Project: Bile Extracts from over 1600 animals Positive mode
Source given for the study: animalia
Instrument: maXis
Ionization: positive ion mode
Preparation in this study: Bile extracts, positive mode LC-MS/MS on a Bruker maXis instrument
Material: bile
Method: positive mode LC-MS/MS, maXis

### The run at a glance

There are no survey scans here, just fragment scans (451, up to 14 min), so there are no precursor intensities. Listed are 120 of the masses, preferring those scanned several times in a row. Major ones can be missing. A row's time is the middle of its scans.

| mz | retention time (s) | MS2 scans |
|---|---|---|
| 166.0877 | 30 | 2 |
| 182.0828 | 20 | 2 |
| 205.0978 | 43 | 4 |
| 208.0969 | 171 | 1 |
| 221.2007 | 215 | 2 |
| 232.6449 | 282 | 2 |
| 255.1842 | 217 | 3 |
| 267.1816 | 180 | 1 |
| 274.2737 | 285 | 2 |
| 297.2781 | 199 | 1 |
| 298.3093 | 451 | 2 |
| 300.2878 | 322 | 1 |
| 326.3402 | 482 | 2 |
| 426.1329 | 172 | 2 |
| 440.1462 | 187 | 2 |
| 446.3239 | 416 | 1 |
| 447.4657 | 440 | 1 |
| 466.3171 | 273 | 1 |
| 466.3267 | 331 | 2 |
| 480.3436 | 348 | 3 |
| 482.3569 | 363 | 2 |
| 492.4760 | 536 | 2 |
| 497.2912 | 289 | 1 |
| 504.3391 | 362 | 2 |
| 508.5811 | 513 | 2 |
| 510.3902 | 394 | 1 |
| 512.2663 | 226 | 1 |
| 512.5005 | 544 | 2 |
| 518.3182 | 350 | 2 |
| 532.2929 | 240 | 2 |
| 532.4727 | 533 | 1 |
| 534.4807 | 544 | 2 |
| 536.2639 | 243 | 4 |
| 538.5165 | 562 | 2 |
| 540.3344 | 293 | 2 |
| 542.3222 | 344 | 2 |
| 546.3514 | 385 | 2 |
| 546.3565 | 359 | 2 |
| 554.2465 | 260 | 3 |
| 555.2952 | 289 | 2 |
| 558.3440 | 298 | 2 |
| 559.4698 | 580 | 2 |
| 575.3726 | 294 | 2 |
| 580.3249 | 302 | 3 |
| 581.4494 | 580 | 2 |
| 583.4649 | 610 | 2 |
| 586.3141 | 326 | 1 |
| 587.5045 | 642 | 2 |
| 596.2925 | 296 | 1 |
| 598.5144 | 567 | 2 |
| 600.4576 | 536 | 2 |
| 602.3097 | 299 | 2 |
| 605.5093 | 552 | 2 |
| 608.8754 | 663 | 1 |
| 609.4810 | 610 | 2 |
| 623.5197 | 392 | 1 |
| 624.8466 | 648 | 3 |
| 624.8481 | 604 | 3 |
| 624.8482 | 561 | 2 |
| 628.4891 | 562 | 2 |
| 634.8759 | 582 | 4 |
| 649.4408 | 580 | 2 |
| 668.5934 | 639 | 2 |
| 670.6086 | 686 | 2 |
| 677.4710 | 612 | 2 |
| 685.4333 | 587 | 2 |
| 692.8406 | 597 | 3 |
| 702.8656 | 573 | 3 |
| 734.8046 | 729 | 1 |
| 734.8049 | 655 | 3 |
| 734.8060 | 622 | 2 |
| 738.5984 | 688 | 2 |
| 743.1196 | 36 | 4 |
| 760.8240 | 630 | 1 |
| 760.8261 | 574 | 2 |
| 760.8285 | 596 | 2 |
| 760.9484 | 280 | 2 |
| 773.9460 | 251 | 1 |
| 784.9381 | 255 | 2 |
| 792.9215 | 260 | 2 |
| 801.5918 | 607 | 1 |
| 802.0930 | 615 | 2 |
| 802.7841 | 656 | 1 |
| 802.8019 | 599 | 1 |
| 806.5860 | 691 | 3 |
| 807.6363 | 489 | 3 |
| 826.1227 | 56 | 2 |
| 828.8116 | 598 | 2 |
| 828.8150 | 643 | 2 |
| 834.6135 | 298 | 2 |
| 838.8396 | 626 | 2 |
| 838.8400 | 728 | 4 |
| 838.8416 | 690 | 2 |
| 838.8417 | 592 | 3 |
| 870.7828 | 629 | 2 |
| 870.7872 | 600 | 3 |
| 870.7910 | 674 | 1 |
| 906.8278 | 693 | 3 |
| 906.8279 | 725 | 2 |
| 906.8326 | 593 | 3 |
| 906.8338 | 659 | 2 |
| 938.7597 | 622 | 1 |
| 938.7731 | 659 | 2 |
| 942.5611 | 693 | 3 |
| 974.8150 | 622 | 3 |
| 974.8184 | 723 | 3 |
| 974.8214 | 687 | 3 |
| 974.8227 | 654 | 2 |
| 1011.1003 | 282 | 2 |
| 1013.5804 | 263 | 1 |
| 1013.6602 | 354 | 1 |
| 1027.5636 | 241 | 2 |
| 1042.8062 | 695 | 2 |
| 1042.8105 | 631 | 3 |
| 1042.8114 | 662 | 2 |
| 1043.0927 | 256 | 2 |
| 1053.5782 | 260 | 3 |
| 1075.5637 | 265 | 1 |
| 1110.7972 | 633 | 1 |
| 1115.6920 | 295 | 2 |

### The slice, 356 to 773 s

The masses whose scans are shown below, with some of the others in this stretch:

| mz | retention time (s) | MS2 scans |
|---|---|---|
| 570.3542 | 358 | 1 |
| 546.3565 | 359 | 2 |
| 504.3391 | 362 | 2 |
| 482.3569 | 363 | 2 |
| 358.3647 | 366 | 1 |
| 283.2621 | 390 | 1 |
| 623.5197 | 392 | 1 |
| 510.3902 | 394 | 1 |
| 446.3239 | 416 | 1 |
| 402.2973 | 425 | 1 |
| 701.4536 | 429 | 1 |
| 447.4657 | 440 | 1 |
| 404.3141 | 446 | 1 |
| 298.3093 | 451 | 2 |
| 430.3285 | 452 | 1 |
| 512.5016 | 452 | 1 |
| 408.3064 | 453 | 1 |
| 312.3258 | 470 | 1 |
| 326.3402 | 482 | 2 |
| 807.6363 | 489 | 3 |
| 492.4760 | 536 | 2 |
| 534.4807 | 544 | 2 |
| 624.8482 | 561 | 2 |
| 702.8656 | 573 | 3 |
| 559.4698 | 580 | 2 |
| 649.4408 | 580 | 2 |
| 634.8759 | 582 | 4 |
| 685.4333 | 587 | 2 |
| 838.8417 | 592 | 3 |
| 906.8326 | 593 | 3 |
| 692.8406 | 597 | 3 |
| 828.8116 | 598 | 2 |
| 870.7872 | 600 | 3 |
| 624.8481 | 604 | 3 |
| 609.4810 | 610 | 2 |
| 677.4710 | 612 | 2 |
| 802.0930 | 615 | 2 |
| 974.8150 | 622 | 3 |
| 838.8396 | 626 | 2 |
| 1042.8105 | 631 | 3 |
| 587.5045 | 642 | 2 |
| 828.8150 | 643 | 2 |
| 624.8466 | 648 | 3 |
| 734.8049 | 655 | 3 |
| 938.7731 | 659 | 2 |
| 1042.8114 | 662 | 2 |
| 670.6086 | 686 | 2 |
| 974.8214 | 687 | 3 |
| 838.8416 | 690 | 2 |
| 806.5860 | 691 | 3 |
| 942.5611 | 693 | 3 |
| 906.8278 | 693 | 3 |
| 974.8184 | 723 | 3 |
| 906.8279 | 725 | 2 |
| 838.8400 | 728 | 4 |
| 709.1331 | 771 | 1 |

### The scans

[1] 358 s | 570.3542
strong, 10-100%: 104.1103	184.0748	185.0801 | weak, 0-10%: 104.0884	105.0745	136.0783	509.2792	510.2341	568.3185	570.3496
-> C30H53NO7P+; most likely C30H52NO7P as [M+H]+. No structure assigned. Likely class: Glycerophospholipids.

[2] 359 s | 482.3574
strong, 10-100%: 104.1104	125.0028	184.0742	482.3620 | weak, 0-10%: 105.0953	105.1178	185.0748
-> Likely the lipid LPC O-16:0 (C24H52NO6P, [M+H]+).

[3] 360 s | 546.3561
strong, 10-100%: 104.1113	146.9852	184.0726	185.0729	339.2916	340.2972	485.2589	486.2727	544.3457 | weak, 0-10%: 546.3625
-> C28H53NO7P+; most likely C28H52NO7P as [M+H]+. No structure assigned.
Peak formulas, by exact mass:
  m/z 146.9852 C4H4O4P+
  m/z 184.0726 C5H15NO4P+
  m/z 339.2916 C21H39O3+
  m/z 546.3625 precursor

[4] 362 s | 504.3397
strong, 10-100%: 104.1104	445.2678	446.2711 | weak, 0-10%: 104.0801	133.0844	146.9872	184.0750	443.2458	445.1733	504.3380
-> Appears at about the same time as scan 2, and the two masses fit one molecule, C24H52NO6P, as [M+H]+ there and [M+Na]+ here. A weak lead: LPC O-16:0, C24H52NO6P, [M+Na]+.
Peak formulas, by exact mass:
  m/z 445.2678 C21H43NaO6P+ loss of C3H9N
  m/z 504.3380 precursor

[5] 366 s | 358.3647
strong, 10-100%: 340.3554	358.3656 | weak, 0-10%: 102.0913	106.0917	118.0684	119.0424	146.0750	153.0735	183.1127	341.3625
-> Composition C22H48NO2+; not identified further. A better scan would help confirm this.

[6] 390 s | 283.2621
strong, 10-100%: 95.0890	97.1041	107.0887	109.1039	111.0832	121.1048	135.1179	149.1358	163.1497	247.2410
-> Composition C18H35O2+; not identified further. A better scan would help confirm this. Much of the strong signal is not assigned to this ion.

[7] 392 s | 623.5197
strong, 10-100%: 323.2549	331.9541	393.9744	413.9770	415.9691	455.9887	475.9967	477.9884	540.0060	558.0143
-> Ion formula probably C36H72NaO6+. A better scan would help confirm this.

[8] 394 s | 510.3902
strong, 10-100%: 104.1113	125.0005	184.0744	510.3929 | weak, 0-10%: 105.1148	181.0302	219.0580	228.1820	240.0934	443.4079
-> Likely the lipid LPC O-18:0 (C26H56NO6P, [M+H]+).
Peak formulas, by exact mass:
  m/z 125.0005 C2H6O4P+
  m/z 510.3929 precursor

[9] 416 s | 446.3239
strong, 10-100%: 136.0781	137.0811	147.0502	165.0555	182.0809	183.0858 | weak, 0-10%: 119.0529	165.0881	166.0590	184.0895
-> Composition C27H44NO4+; not identified further. A better scan would help confirm this.

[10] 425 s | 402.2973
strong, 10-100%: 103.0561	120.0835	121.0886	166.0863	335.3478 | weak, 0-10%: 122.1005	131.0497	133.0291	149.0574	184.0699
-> Composition C25H40NO3+; not identified further. A better scan would help confirm this. Much of the strong signal is not assigned to this ion.

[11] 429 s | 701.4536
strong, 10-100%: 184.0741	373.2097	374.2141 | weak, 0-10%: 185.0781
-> Ion formula probably C35H68NNaO9P+. What was isolated is the M+1 isotope of that ion.

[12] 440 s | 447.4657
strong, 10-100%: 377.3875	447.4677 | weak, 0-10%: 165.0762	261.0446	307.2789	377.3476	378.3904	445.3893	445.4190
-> Ion formula probably C30H59N2+.
Peak formulas, by exact mass:
  m/z 377.3875 C25H49N2+ loss of C5H10
  m/z 447.4677 precursor

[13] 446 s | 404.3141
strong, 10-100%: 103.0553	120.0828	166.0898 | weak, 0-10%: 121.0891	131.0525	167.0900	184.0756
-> [M+H]+ of C25H41NO3; probably Phe-C16:0, CCCCCCCCCCCCCCCC(=O)NC(Cc1ccccc1)C(=O)O or a near isomer.
Peak formulas, by exact mass:
  m/z 103.0553 C8H7+
  m/z 120.0828 C8H10N+
  m/z 184.0756 C12H10NO+

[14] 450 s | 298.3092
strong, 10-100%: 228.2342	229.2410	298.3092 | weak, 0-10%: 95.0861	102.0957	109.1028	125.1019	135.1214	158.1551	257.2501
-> Ion formula probably C19H40NO+. A better scan would help confirm this.
Peak formulas, by exact mass:
  m/z 228.2342 C14H30NO+ loss of C5H10
  m/z 298.3092 precursor

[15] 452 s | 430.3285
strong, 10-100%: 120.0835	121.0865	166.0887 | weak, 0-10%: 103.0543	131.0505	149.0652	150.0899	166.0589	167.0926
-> Composition C27H44NO3+; not identified further. A better scan would help confirm this. Much of the strong signal is not assigned to this ion.

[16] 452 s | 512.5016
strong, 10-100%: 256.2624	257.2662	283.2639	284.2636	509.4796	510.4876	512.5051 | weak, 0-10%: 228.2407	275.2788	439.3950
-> Ion formula probably C32H66NO3+.

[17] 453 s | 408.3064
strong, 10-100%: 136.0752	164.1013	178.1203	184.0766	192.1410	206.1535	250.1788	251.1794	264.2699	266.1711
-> Ion formula probably C24H42NO4+. A better scan would help confirm this.
Peak formulas, by exact mass:
  m/z 136.0752 C8H10NO+
  m/z 184.0766 C12H10NO+
  m/z 192.1410 C12H18NO+
  m/z 206.1535 C13H20NO+
  m/z 250.1788 C15H24NO2+
  m/z 264.2699 C18H34N+

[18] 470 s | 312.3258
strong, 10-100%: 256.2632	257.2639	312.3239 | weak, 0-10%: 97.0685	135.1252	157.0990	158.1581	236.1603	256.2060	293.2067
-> Ion formula probably C20H42NO+.
Peak formulas, by exact mass:
  m/z 256.2632 C16H34NO+ loss of C4H8
  m/z 312.3239 precursor

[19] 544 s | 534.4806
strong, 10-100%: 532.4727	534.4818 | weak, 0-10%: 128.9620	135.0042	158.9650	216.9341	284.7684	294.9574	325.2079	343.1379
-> Composition C32H65NNaO3+; not identified further. Another ion of the same compound would help confirm this.

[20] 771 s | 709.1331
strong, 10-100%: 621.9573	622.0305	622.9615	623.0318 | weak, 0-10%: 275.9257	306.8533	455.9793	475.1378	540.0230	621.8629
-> Formula candidates: C34H29O17+ 0.15. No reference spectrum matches.

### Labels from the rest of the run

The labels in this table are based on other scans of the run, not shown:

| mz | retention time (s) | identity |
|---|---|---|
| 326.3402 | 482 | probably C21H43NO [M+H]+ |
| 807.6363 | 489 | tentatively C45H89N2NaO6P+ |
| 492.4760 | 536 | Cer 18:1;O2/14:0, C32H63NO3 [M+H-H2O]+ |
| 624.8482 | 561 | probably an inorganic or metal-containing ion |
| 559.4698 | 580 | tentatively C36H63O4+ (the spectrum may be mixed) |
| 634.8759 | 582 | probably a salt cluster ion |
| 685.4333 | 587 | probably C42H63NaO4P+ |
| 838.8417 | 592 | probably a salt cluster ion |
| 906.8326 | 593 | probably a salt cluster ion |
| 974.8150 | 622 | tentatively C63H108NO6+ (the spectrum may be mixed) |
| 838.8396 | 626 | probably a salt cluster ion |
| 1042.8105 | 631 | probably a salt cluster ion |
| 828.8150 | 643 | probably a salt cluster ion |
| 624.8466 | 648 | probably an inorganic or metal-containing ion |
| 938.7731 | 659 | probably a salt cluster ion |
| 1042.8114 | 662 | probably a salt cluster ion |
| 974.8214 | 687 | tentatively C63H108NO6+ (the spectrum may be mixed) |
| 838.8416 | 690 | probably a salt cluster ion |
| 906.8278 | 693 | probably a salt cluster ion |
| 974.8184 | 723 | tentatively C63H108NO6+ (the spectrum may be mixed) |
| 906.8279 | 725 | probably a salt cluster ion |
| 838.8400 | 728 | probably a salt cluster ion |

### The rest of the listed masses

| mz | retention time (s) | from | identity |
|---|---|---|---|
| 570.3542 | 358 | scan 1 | probably C30H52NO7P [M+H]+ |
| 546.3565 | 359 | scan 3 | probably C28H52NO7P [M+H]+ |
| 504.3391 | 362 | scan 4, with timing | probably [M+Na]+ of the molecule that gives 482.3569 (likely LPC O-16:0) |
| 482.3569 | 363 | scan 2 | likely LPC O-16:0, C24H52NO6P [M+H]+ |
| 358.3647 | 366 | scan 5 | probably C22H48NO2+ |
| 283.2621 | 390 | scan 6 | probably C18H35O2+ (the spectrum may be mixed) |
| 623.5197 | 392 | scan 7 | tentatively C36H72NaO6+ |
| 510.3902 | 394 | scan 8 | likely LPC O-18:0, C26H56NO6P [M+H]+ |
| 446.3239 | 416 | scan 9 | probably C27H44NO4+ |
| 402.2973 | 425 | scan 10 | probably C25H40NO3+ (the spectrum may be mixed) |
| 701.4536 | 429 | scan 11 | perhaps an isotope peak of C35H68NNaO9P+ |
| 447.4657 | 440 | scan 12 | tentatively C30H59N2+ |
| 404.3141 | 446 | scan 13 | likely Phe-C16:0 or an isomer, C25H41NO3 [M+H]+ |
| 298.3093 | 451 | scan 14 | tentatively C19H40NO+ |
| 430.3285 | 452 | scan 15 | probably C27H44NO3+ (the spectrum may be mixed) |
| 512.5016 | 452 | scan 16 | tentatively C32H66NO3+ |
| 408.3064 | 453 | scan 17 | tentatively C24H42NO4+ |
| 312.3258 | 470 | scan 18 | tentatively C20H42NO+ |
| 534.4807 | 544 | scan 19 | probably C32H65NNaO3+ |
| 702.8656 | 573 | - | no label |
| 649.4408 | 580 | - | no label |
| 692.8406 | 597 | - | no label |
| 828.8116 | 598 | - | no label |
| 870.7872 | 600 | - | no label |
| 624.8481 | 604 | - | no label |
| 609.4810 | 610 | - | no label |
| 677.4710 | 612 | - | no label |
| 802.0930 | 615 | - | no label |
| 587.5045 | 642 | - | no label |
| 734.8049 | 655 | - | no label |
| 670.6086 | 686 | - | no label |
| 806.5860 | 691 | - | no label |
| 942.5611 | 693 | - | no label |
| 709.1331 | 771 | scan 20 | no label |

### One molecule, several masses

- At 363 s, 2 masses probably come from one molecule, likely LPC O-16:0 (C24H52NO6P): 482.3569 [M+H]+ and 504.3391 [M+Na]+.